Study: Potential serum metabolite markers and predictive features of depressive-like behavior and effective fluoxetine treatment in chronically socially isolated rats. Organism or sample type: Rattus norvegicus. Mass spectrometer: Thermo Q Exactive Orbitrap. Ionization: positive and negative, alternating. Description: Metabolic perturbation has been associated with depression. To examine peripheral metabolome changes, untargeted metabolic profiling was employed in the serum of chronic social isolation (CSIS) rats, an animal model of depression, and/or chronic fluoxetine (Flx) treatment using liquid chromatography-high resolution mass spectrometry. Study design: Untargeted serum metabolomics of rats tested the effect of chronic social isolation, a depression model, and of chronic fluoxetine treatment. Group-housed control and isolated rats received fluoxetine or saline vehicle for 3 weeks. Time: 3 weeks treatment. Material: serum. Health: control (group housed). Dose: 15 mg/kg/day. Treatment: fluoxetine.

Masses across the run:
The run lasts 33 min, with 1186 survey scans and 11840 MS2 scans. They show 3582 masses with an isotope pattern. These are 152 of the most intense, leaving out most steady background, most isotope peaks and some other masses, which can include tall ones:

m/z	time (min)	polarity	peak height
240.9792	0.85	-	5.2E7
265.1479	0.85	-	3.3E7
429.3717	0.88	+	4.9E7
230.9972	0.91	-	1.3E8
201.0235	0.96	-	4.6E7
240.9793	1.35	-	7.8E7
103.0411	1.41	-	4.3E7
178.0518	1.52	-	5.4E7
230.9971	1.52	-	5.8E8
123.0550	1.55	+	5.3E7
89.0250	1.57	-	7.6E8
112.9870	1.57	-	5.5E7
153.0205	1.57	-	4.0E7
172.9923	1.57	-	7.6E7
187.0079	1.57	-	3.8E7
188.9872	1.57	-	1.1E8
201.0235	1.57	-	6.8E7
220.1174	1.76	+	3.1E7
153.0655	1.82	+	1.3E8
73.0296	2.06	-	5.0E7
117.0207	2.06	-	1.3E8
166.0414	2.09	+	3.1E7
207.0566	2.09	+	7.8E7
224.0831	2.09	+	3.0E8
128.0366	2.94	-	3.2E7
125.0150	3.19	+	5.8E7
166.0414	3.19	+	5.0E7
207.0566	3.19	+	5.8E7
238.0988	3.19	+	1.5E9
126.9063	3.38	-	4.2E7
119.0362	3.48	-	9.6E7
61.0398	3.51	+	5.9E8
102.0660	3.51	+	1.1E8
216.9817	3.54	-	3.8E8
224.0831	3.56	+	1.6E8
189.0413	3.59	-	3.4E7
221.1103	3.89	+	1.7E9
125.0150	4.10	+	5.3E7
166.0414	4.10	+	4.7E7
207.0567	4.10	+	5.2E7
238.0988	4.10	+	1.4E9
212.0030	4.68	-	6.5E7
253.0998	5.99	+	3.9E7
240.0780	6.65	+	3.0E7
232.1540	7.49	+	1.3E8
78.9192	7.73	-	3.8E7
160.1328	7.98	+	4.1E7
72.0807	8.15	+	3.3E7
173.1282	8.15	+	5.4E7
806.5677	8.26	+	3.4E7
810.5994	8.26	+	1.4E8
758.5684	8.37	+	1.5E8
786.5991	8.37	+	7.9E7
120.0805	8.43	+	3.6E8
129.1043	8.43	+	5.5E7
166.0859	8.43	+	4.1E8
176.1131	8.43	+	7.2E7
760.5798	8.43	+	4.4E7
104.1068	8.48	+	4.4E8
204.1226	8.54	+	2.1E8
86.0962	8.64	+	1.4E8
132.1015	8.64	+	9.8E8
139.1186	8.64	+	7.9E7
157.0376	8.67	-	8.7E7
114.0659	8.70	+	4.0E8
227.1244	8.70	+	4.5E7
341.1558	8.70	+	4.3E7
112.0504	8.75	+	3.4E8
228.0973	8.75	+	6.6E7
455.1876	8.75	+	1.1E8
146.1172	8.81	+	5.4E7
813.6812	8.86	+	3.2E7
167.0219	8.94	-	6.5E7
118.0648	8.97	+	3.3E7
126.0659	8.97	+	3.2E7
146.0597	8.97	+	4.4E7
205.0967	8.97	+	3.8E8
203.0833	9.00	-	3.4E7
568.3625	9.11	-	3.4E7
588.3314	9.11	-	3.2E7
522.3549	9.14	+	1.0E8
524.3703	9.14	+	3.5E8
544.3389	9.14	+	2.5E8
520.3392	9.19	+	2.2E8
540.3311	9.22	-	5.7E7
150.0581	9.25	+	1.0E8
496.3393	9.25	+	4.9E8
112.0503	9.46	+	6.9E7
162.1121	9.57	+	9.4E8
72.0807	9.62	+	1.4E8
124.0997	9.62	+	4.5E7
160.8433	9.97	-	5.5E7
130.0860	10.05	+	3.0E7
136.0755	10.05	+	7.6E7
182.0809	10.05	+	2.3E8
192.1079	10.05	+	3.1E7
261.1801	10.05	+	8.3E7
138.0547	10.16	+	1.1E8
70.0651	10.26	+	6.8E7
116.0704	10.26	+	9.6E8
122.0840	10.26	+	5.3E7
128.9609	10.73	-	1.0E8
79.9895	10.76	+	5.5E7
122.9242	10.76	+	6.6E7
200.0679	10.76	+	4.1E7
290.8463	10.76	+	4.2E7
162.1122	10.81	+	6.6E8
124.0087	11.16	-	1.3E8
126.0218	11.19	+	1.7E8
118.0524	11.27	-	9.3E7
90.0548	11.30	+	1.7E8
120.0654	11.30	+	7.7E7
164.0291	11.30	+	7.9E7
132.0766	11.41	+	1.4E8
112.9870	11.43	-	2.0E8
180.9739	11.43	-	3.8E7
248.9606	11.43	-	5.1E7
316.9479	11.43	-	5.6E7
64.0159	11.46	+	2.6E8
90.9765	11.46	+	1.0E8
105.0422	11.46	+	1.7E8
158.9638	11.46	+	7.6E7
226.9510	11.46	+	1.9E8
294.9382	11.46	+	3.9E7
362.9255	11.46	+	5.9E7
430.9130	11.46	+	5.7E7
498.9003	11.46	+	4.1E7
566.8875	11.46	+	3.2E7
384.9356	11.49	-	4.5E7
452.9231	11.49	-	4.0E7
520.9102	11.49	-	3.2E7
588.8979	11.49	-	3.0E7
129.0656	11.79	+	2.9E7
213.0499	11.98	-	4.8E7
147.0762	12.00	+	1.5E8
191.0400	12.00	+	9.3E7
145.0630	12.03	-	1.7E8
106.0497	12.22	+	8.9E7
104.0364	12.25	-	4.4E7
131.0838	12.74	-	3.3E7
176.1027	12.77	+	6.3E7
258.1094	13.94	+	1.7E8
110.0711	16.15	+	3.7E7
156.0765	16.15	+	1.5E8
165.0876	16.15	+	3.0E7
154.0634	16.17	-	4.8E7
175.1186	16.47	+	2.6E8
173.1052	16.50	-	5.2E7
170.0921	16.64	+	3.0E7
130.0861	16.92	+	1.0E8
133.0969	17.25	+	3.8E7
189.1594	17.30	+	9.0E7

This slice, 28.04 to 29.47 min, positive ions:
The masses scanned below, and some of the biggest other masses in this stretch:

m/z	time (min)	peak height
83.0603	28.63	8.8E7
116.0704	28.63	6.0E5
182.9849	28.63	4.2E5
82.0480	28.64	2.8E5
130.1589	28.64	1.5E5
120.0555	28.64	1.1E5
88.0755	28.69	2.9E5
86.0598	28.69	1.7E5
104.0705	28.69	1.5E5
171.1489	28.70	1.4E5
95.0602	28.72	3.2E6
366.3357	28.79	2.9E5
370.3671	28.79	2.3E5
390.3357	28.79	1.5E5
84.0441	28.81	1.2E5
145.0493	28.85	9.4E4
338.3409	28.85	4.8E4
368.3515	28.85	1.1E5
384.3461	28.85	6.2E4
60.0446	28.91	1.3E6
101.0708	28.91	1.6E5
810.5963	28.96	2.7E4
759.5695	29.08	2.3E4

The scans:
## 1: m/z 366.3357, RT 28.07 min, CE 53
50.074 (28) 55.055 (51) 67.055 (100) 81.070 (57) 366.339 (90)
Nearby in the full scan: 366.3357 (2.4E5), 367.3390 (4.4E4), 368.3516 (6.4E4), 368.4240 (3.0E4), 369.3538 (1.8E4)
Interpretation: Composition C23H44NO2+; not identified further. Estimated probability 1.00.
Fragment ions:
366.339: precursor
81.070: C6H9+
67.055: C5H7+
55.055: C4H7+

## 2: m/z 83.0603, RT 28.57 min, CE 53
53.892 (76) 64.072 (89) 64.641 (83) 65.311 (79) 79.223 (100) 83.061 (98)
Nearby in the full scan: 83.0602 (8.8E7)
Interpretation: Composition C4H7N2+; not identified further. This scan alone may not settle the call. Some main peaks are unassigned, so the spectrum may be mixed.

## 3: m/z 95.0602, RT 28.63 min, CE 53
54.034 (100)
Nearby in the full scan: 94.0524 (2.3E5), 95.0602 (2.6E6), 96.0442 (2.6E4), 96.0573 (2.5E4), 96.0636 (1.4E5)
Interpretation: Composition C5H7N2+; not identified further. Estimated probability 1.00.
Fragment ions:
54.034: C3H4N+ loss of C2H3N

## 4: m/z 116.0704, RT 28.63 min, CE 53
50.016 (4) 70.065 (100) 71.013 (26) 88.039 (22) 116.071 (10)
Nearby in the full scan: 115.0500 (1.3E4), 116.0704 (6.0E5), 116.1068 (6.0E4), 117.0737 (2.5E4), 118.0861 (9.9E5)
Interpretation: [M+H]+ of C5H9NO2; best candidate, uncertain: Proline, O=C(O)C1CCCN1. Estimated probability 0.59. Class: Carboxylic acids and derivatives.
Possible structures for C5H9NO2 [M+H]+ (probability):
59% Proline, O=C(O)C1CCCN1
41% none of these
Fragment ions:
116.071: precursor
88.039: C3H6NO2+ loss of C2H4
71.013: C3H3O2+ loss of C2H7N
70.065: C4H8N+ loss of CH2O2

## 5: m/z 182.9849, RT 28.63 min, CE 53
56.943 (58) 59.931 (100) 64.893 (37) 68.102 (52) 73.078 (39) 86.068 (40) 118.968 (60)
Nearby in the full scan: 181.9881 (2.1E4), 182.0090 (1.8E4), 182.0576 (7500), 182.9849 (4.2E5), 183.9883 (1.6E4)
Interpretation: Likely inorganic or metal-containing ion. Estimated probability 0.65.

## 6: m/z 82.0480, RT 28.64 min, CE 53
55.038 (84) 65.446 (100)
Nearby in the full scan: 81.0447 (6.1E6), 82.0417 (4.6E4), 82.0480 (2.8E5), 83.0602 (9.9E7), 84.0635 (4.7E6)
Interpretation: Composition C4H5N2+; not identified further. The selected precursor is its M+1 isotope peak.

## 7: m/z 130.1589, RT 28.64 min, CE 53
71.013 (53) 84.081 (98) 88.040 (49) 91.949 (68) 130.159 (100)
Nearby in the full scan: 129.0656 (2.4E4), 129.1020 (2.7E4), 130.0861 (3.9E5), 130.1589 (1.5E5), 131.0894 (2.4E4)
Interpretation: Best ion formula, uncertain: C8H20N+. Some main peaks are unassigned, so the spectrum may be mixed. The spectrum may be mixed.

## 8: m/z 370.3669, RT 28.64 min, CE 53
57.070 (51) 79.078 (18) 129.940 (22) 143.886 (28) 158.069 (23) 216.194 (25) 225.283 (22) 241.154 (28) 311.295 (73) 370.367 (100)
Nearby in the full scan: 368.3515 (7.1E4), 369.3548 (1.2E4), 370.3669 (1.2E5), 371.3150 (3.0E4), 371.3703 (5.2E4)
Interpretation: Best ion formula, uncertain: C23H48NO2+.

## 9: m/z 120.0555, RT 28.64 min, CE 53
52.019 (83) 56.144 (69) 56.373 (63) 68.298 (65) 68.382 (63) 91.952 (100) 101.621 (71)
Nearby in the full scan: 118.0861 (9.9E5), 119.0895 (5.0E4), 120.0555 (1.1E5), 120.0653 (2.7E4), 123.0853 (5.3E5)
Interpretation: Best ion formula, uncertain: C6H6N3+. Some main peaks are unassigned, so the spectrum may be mixed.

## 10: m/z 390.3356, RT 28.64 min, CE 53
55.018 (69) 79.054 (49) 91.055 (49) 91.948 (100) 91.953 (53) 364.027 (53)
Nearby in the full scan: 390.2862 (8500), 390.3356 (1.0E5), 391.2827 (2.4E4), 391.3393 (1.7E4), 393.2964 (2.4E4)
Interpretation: Best ion formula, uncertain: C25H44NO2+. This scan alone may not settle the call. Some main peaks are unassigned, so the spectrum may be mixed.

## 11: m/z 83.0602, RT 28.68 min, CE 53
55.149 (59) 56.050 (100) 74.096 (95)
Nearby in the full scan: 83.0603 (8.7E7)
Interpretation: Likely formula C4H6N2 ([M+H]+, ion C4H7N2+). Some main peaks are unassigned, so the spectrum may be mixed.

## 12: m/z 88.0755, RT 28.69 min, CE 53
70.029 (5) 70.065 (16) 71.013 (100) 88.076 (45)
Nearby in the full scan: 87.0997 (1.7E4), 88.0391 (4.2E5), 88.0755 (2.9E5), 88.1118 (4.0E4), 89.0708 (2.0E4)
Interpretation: Composition C4H10NO+; not identified further. This scan alone may not settle the call. Some main peaks are unassigned, so the spectrum may be mixed. The spectrum may be mixed.

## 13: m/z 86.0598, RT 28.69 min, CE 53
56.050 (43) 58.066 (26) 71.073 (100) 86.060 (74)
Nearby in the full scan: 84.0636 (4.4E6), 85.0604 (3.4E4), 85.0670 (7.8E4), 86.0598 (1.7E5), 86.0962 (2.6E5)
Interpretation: Likely formula C4H7NO ([M+H]+, ion C4H8NO+). The spectrum may be mixed.

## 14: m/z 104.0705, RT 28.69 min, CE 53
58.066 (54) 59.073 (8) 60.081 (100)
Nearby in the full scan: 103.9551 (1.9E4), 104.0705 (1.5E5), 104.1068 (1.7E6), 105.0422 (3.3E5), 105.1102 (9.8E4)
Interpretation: Likely formula C4H9NO2 ([M+H]+, ion C4H10NO2+). Estimated probability 0.74. The spectrum may be mixed.
Fragment ions:
60.081: C3H10N+ loss of CO2
58.066: C3H8N+ loss of CH2O2

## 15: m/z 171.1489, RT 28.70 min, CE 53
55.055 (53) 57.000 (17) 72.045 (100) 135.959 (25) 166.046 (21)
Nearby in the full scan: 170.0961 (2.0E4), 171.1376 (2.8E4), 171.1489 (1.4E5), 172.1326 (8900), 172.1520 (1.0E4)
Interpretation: Likely formula C9H18N2O ([M+H]+, ion C9H19N2O+). Estimated probability 0.75. Class: Organic carbonic acids and derivatives.
Possible structures for C9H18N2O [M+H]+ (probability):
20% 3-Cyclohexyl-1,1-dimethylurea, CN(C)C(=O)NC1CCCCC1
80% none of these
Fragment ions:
72.045: C3H6NO+ loss of C6H13N
55.055: C4H7+ loss of C5H12N2O

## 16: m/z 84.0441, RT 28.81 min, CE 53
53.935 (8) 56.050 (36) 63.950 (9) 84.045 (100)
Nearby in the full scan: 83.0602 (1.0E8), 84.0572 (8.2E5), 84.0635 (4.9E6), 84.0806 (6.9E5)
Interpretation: Composition C4H6NO+; not identified further. Estimated probability 0.99.
Fragment ions:
84.045: precursor
56.050: C3H6N+ loss of CO

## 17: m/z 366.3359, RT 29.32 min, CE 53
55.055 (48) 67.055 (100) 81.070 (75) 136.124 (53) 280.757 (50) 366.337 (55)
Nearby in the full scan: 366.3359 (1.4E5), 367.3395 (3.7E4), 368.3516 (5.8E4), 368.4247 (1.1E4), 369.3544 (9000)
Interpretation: Composition C23H44NO2+; not identified further. Estimated probability 0.97.
Fragment ions:
366.337: precursor
81.070: C6H9+
67.055: C5H7+
55.055: C4H7+

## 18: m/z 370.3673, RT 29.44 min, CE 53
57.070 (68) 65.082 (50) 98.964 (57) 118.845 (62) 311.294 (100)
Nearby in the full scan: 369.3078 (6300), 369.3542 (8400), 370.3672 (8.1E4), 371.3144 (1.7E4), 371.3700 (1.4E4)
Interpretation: Best ion formula, uncertain: C23H48NO2+. Some main peaks are unassigned, so the spectrum may be mixed.

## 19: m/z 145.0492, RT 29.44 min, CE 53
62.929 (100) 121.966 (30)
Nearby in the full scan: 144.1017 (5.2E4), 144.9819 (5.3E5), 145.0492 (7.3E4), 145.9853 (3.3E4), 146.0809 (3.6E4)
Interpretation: Best ion formula, uncertain: C6H9O4+. This scan alone may not settle the call. Some main peaks are unassigned, so the spectrum may be mixed. The spectrum may be mixed.

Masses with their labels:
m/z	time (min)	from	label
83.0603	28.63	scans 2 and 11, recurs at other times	probably C4H6N2 [M+H]+ (the spectrum may be mixed) (perhaps background, or a peak's tail)
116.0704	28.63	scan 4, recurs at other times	tentatively Proline, C5H9NO2 [M+H]+ (perhaps background, or a peak's tail)
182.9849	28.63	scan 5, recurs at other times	probably an inorganic or metal-containing ion (perhaps background, or a peak's tail)
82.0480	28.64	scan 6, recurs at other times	perhaps an isotope peak of C4H5N2+ (perhaps background, or a peak's tail)
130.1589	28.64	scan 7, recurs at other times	tentatively C8H20N+ (the spectrum may be mixed) (perhaps background, or a peak's tail)
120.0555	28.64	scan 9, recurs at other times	tentatively C6H6N3+ (the spectrum may be mixed) (perhaps background, or a peak's tail)
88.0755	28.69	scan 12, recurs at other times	probably C4H10NO+ (the spectrum may be mixed) (perhaps background, or a peak's tail)
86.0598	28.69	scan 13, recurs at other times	probably C4H7NO [M+H]+ (the spectrum may be mixed) (perhaps background, or a peak's tail)
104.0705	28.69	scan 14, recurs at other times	probably C4H9NO2 [M+H]+ (the spectrum may be mixed) (perhaps background, or a peak's tail)
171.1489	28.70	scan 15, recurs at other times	probably C9H18N2O [M+H]+ (perhaps background, or a peak's tail)
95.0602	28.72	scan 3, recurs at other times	C5H7N2+ (perhaps background, or a peak's tail)
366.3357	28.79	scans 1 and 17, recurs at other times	C23H44NO2+ (perhaps background, or a peak's tail)
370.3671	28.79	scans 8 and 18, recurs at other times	tentatively C23H48NO2+ (perhaps background, or a peak's tail)
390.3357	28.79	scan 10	tentatively C25H44NO2+ (the spectrum may be mixed)
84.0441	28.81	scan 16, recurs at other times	C4H6NO+ (perhaps background, or a peak's tail)
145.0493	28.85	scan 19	tentatively C6H9O4+ (the spectrum may be mixed)
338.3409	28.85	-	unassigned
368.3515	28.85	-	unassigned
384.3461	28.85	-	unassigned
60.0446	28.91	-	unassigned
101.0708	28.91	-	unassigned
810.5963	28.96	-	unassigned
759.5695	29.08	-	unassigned